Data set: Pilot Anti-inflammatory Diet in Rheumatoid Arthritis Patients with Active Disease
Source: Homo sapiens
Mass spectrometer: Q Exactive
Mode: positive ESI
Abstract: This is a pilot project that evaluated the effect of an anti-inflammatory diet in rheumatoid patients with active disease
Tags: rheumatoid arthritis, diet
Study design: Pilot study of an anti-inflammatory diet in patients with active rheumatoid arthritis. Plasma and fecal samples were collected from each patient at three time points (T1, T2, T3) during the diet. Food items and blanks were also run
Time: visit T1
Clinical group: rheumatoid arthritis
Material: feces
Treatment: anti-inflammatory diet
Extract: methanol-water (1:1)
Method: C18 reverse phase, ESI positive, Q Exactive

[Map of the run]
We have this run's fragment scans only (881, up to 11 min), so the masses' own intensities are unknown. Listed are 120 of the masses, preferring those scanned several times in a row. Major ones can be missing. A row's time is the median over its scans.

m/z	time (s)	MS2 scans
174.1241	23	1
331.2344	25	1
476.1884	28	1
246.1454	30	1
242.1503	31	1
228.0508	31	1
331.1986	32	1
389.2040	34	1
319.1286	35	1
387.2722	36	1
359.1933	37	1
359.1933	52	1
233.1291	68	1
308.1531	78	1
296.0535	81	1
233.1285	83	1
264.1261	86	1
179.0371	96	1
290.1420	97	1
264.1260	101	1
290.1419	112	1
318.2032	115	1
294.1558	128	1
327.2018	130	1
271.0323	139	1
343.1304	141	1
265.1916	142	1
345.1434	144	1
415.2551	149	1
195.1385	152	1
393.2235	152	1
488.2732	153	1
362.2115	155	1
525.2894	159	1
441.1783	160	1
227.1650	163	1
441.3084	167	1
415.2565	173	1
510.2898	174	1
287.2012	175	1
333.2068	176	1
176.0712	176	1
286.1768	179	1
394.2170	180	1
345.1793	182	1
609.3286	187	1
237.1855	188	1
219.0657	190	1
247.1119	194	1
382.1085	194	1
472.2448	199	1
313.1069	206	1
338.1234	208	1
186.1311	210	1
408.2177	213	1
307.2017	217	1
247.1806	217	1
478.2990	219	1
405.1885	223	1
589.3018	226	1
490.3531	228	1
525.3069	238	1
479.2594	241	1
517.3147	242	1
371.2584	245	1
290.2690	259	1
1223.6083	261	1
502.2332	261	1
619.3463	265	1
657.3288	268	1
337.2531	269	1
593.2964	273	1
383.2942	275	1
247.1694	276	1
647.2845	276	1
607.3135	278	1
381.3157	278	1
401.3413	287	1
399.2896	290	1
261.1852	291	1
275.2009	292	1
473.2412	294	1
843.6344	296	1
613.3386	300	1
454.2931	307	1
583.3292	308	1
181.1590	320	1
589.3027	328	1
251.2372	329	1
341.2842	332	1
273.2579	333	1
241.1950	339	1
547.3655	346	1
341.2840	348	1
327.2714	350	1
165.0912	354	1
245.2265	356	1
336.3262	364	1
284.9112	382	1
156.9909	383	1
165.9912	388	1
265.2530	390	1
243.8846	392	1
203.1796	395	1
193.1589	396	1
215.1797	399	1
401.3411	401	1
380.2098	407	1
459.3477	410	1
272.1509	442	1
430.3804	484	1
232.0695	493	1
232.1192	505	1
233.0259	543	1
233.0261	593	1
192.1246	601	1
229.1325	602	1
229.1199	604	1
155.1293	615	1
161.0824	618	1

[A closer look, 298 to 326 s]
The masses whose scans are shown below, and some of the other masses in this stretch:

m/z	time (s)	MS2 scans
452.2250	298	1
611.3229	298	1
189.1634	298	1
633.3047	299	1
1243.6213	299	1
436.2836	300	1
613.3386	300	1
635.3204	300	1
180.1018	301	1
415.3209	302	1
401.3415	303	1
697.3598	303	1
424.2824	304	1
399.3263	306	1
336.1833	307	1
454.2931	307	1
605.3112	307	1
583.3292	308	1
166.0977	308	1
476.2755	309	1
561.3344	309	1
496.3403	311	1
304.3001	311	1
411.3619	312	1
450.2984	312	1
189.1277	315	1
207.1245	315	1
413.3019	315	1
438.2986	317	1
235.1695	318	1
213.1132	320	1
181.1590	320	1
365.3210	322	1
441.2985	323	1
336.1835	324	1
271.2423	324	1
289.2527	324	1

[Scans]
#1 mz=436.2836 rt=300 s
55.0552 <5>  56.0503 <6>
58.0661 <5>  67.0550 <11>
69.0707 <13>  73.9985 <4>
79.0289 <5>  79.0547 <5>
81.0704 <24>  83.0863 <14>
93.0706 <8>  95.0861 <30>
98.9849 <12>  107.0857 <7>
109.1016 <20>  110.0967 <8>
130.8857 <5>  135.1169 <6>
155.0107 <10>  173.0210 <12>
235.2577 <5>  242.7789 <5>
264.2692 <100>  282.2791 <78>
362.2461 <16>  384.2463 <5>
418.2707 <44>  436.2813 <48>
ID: Probably LPE O-16:2, C21H42NO6P, as [M+H]+. (p = 0.74).
Annotated peaks:
  55.0552 = C4H7+
  56.0503 = C3H6N+
  58.0661 = C3H8N+
  67.0550 = C5H7+
  69.0707 = C5H9+
  79.0547 = C6H7+
  81.0704 = C6H9+
  83.0863 = C6H11+
  93.0706 = C7H9+
  95.0861 = C7H11+
  98.9849 = H4O4P+
  107.0857 = C8H11+
  109.1016 = C8H13+
  110.0967 = C7H12N+
  135.1169 = C10H15+
  155.0107 = C3H8O5P+
  173.0210 = C3H10O6P+
  264.2692 = C18H34N+
  282.2791 = C18H36NO+
  362.2461 = C18H37NO4P+
  436.2813 = precursor

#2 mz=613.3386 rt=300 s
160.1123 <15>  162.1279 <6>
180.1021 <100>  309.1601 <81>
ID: By mass alone: 162.1279 C11H16N+, 160.1123 C11H14N+.

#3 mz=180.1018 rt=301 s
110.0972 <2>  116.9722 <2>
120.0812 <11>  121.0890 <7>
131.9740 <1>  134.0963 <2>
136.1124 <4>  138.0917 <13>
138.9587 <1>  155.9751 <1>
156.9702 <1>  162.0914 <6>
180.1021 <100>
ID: Ion formula C10H14NO2+; adduct and structure open. (p = 0.99).
Annotated peaks:
  110.0972 = C7H12N+
  120.0812 = C8H10N+
  121.0890 = C8H11N+•
  134.0963 = C9H12N+
  136.1124 = C9H14N+
  138.0917 = C8H12NO+
  162.0914 = C10H12NO+
  180.1021 = precursor

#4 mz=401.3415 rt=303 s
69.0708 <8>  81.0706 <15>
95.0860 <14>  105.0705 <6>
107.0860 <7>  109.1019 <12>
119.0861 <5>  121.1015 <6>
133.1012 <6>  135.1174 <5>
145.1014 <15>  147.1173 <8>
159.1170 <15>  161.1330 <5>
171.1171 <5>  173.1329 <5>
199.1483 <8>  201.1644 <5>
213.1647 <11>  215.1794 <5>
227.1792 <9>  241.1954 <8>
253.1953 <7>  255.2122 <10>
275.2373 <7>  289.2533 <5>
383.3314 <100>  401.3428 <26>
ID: Ion formula C27H45O2+; adduct and structure open. (p = 1.00). Class: Steroids and steroid derivatives.
Annotated peaks:
  69.0708 = C5H9+
  81.0706 = C6H9+
  95.0860 = C7H11+
  105.0705 = C8H9+
  107.0860 = C8H11+
  109.1019 = C8H13+
  119.0861 = C9H11+
  121.1015 = C9H13+
  133.1012 = C10H13+
  135.1174 = C10H15+
  145.1014 = C11H13+
  147.1173 = C11H15+
  159.1170 = C12H15+
  161.1330 = C12H17+
  171.1171 = C13H15+
  173.1329 = C13H17+
  199.1483 = C15H19+
  201.1644 = C15H21+
  213.1647 = C16H21+
  215.1794 = C16H23+
  227.1792 = C17H23+
  241.1954 = C18H25+
  255.2122 = C19H27+
  275.2373 = C19H31O+
  289.2533 = C20H33O+
  383.3314 = C27H43O+
  401.3428 = precursor

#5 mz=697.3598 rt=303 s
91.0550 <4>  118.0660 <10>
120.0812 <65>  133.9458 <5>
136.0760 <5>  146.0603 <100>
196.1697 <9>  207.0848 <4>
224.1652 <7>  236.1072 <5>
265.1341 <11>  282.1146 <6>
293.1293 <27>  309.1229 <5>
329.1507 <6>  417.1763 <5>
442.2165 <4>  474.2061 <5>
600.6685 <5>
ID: Tentative composition C40H49N4O7+. (p = 0.65).
Annotated peaks:
  91.0550 = C7H7+
  118.0660 = C8H8N+
  120.0812 = C8H10N+
  136.0760 = C8H10NO+
  146.0603 = C9H8NO+
  196.1697 = C12H22NO+
  224.1652 = C13H22NO2+
  236.1072 = C16H14NO+
  265.1341 = C17H17N2O+
  282.1146 = C17H16NO3+
  293.1293 = C18H17N2O2+
  309.1229 = C18H17N2O3+
  329.1507 = C18H21N2O4+
  417.1763 = C20H25N4O6+

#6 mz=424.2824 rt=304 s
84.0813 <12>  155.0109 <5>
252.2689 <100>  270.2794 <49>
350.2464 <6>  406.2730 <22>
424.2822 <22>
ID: Level 3: related to LPE O-16:1, with -CH2 (-14.0157 Da). Formula C20H42NO6P, [M+H]+. Probably one CH2 fewer (demethylated form or lower homolog); the site is not known.
Annotated peaks:
  84.0813 = C5H10N+
  155.0109 = C3H8O5P+
  252.2689 = C17H34N+
  270.2794 = C17H36NO+
  350.2464 = C17H37NO4P+
  406.2730 = C20H41NO5P+
  424.2822 = precursor

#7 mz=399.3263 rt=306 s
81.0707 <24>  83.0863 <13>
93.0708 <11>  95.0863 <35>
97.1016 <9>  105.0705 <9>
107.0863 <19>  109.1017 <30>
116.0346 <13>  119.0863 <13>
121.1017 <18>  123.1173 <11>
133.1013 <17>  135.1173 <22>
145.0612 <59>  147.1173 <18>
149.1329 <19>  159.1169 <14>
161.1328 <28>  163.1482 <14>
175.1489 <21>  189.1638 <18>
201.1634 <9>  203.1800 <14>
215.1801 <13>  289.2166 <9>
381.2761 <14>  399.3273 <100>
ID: Ion formula C27H43O2+; adduct and structure open. (p = 1.00).
Possible structures (probability):
  11% 3beta,7beta-Dihydroxy-5beta-cholestan-26-oic acid, CC(CCCC(C)C1CCC2C3C(O)CC4CC(O)CCC4(C)C3CCC12C)C(=O)O as [M+H-2H2O]+
  10% 3-hydroxy-5-cholestenoic acid, CC(CCCC(C)C1CCC2C3CC=C4CC(O)CCC4(C)C3CCC12C)C(=O)O as [M+H-H2O]+
  79% not listed
Annotated peaks:
  81.0707 = C6H9+
  83.0863 = C6H11+
  93.0708 = C7H9+
  95.0863 = C7H11+
  97.1016 = C7H13+
  105.0705 = C8H9+
  107.0863 = C8H11+
  109.1017 = C8H13+
  119.0863 = C9H11+
  121.1017 = C9H13+
  123.1173 = C9H15+
  133.1013 = C10H13+
  135.1173 = C10H15+
  147.1173 = C11H15+
  149.1329 = C11H17+
  159.1169 = C12H15+
  161.1328 = C12H17+
  163.1482 = C12H19+
  175.1489 = C13H19+
  189.1638 = C14H21+
  203.1800 = C15H23+
  215.1801 = C16H23+
  289.2166 = C19H29O2+
  399.3273 = precursor

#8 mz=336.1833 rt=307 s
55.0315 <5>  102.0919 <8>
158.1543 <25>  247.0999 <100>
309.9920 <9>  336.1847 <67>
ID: [M+H]+ of C18H26ClN3O: Hydroxychloroquine, CCN(CCO)CCCC(C)Nc1ccnc2cc(Cl)ccc12, or an isomer much like it. (p = 1.00).
Possible structures for C18H26ClN3O [M+H]+ (probability):
  45% Hydroxychloroquine, CCN(CCO)CCCC(C)Nc1ccnc2cc(Cl)ccc12
  55% not listed
Annotated peaks:
  102.0919 = C5H12NO+
  158.1543 = C9H20NO+
  247.0999 = C14H16ClN2+
  336.1847 = precursor

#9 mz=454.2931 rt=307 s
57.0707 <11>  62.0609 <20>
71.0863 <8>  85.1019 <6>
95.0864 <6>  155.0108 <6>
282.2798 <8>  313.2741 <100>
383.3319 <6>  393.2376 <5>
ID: [M+H]+ of LPE 16:0, C21H44NO7P (rule-based lipid annotation). The spectrum gives chain length, not branching or attachment site.
Annotated peaks:
  57.0707 = C4H9+
  62.0609 = C2H8NO+
  71.0863 = C5H11+
  85.1019 = C6H13+
  95.0864 = C7H11+
  155.0108 = C3H8O5P+
  282.2798 = C18H36NO+
  313.2741 = C19H37O3+

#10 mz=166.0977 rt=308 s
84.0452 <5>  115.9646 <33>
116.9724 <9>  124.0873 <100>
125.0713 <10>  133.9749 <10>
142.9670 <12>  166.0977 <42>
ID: Ion C8H12N3O+, likely [M+H]+ of C8H11N3O; structure open. (p = 0.92).
Annotated peaks:
  84.0452 = C4H6NO+
  124.0873 = C6H10N3+
  125.0713 = C6H9N2O+
  166.0977 = precursor

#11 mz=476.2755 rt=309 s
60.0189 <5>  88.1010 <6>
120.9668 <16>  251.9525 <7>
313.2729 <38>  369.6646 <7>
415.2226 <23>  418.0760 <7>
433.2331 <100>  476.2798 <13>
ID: Comes out with scan 9, and the two masses fit one molecule, C21H44NO7P, as [M+H]+ there and [M+Na]+ here. A weak lead: LPE 16:0, C21H44NO7P, [M+Na]+. Another ion of the same compound would help confirm this. (p = 0.63).
Annotated peaks:
  415.2226 = C19H37NaO6P+
  433.2331 = C19H39NaO7P+
  476.2798 = precursor

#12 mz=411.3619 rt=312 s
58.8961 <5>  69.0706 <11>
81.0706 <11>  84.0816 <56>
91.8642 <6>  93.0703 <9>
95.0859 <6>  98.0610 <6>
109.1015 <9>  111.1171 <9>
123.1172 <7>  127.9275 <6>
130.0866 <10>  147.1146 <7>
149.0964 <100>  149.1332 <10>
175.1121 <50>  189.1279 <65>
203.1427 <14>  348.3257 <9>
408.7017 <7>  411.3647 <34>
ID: By mass alone: 149.1332 C11H17+, 130.0866 C6H12NO2+, 123.1172 C9H15+, 111.1171 C8H15+, 109.1015 C8H13+, 98.0610 C5H8NO+, 95.0859 C7H11+, 93.0703 C7H9+, 84.0816 C5H10N+, 81.0706 C6H9+, 69.0706 C5H9+. Commonly read as 84.0816 (lysine or pipecolate immonium), though other structures fit.

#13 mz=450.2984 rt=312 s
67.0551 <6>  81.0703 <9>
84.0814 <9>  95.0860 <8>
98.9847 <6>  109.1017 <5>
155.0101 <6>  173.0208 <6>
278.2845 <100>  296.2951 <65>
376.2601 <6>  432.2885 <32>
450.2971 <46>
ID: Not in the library, but it fragments like LPE O-18:2 offset by -14.0157 = -CH2. Ion C22H45NO6P+, neutral C22H44NO6P. Probably one CH2 fewer (demethylated form or lower homolog); the site is not known. The formula is firmer than the structure.
Annotated peaks:
  67.0551 = C5H7+
  81.0703 = C6H9+
  84.0814 = C5H10N+
  95.0860 = C7H11+
  98.9847 = H4O4P+
  109.1017 = C8H13+
  155.0101 = C3H8O5P+
  173.0208 = C3H10O6P+
  278.2845 = C19H36N+
  296.2951 = C19H38NO+
  450.2971 = precursor

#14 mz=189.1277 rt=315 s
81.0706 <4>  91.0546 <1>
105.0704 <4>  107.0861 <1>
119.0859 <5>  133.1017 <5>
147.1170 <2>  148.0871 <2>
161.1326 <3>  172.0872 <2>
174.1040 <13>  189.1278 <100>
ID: Ion formula C13H17O+; adduct and structure open. (p = 0.99).
Annotated peaks:
  81.0706 = C6H9+
  91.0546 = C7H7+
  105.0704 = C8H9+
  107.0861 = C8H11+
  119.0859 = C9H11+
  133.1017 = C10H13+
  147.1170 = C11H15+
  161.1326 = C12H17+
  174.1040 = C12H14O+•
  189.1278 = precursor

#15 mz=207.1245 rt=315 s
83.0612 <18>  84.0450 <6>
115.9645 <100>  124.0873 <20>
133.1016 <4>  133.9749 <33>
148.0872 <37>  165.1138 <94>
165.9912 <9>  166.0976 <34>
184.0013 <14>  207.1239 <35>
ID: Ion formula C10H15N4O+; adduct and structure open. (p = 0.95).
Annotated peaks:
  83.0612 = C4H7N2+
  84.0450 = C4H6NO+
  124.0873 = C6H10N3+
  148.0872 = C8H10N3+
  165.1138 = C8H13N4+
  166.0976 = C8H12N3O+
  207.1239 = precursor

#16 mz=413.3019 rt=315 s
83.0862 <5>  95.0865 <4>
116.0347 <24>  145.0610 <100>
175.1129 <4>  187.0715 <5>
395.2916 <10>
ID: Best formula C22H40N2O5 as [M+H]+; not identified further.
Annotated peaks:
  83.0862 = C6H11+
  95.0865 = C7H11+
  116.0347 = C4H6NO3+
  145.0610 = C5H9N2O3+
  175.1129 = C12H15O+
  187.0715 = C7H11N2O4+
  395.2916 = C22H39N2O4+

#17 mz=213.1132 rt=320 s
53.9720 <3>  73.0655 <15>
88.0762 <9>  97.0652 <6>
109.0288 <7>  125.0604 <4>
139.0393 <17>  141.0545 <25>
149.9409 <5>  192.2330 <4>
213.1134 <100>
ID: Ion C11H17O4+, likely [M+H]+ of C11H16O4; structure open. (p = 0.82).
Annotated peaks:
  73.0655 = C4H9O+
  97.0652 = C6H9O+
  109.0288 = C6H5O2+
  125.0604 = C7H9O2+
  139.0393 = C7H7O3+
  141.0545 = C7H9O3+
  213.1134 = precursor

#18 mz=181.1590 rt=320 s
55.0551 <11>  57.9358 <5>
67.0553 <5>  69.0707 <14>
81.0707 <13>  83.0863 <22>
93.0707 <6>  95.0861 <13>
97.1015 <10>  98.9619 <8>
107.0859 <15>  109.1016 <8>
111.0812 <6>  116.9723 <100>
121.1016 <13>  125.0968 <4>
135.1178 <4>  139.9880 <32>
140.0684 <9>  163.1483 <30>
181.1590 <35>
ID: Ion formula C12H21O+; adduct and structure open. (p = 1.00).
Annotated peaks:
  55.0551 = C4H7+
  67.0553 = C5H7+
  69.0707 = C5H9+
  81.0707 = C6H9+
  83.0863 = C6H11+
  93.0707 = C7H9+
  95.0861 = C7H11+
  97.1015 = C7H13+
  107.0859 = C8H11+
  109.1016 = C8H13+
  111.0812 = C7H11O+
  121.1016 = C9H13+
  125.0968 = C8H13O+
  135.1178 = C10H15+
  163.1483 = C12H19+
  181.1590 = precursor

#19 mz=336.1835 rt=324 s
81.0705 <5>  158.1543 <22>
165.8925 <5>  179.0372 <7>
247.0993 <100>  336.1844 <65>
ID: [M+H]+ of C18H26ClN3O: Hydroxychloroquine, CCN(CCO)CCCC(C)Nc1ccnc2cc(Cl)ccc12, or an isomer much like it. (p = 1.00).
Possible structures for C18H26ClN3O [M+H]+ (probability):
  45% Hydroxychloroquine, CCN(CCO)CCCC(C)Nc1ccnc2cc(Cl)ccc12
  55% not listed
Annotated peaks:
  81.0705 = C6H9+
  158.1543 = C9H20NO+
  179.0372 = C9H8ClN2+
  247.0993 = C14H16ClN2+
  336.1844 = precursor

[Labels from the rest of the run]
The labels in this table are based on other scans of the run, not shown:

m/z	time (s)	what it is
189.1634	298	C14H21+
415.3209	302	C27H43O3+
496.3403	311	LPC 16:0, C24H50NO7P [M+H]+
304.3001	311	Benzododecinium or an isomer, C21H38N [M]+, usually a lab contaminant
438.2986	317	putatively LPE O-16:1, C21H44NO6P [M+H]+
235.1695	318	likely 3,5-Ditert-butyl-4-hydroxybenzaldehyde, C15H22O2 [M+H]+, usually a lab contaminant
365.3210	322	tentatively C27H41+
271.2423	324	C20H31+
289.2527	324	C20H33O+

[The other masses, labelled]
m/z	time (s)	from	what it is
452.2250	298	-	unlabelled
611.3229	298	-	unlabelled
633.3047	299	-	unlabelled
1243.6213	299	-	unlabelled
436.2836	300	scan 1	likely LPE O-16:2, C21H42NO6P [M+H]+
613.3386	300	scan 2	unlabelled
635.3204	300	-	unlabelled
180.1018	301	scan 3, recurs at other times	C10H14NO2+ (perhaps background, or a peak's tail)
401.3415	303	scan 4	C27H45O2+
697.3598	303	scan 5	tentatively C40H49N4O7+
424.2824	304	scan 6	probably C20H42NO6P [M+H]+
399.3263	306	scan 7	C27H43O2+
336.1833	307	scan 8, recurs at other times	Hydroxychloroquine or an isomer, C18H26ClN3O [M+H]+ (perhaps background, or a peak's tail)
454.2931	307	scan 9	LPE 16:0, C21H44NO7P [M+H]+
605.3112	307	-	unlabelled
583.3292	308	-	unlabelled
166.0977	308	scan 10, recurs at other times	probably C8H11N3O [M+H]+ (perhaps background, or a peak's tail)
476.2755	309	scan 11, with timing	probably [M+Na]+ of the molecule that gives 454.2931 (LPE 16:0)
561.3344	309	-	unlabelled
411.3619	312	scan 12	unlabelled
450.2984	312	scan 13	C22H45NO6P+
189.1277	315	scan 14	C13H17O+
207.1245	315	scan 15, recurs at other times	C10H15N4O+ (perhaps background, or a peak's tail)
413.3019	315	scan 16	probably C22H40N2O5 [M+H]+
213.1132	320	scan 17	probably C11H16O4 [M+H]+
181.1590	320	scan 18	C12H21O+
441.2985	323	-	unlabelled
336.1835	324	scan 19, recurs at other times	Hydroxychloroquine or an isomer, C18H26ClN3O [M+H]+ (perhaps background, or a peak's tail)

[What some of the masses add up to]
- At 307 s, 2 masses probably come from one molecule, LPE 16:0 (C21H44NO7P): 454.2931 [M+H]+ and 476.2755 [M+Na]+.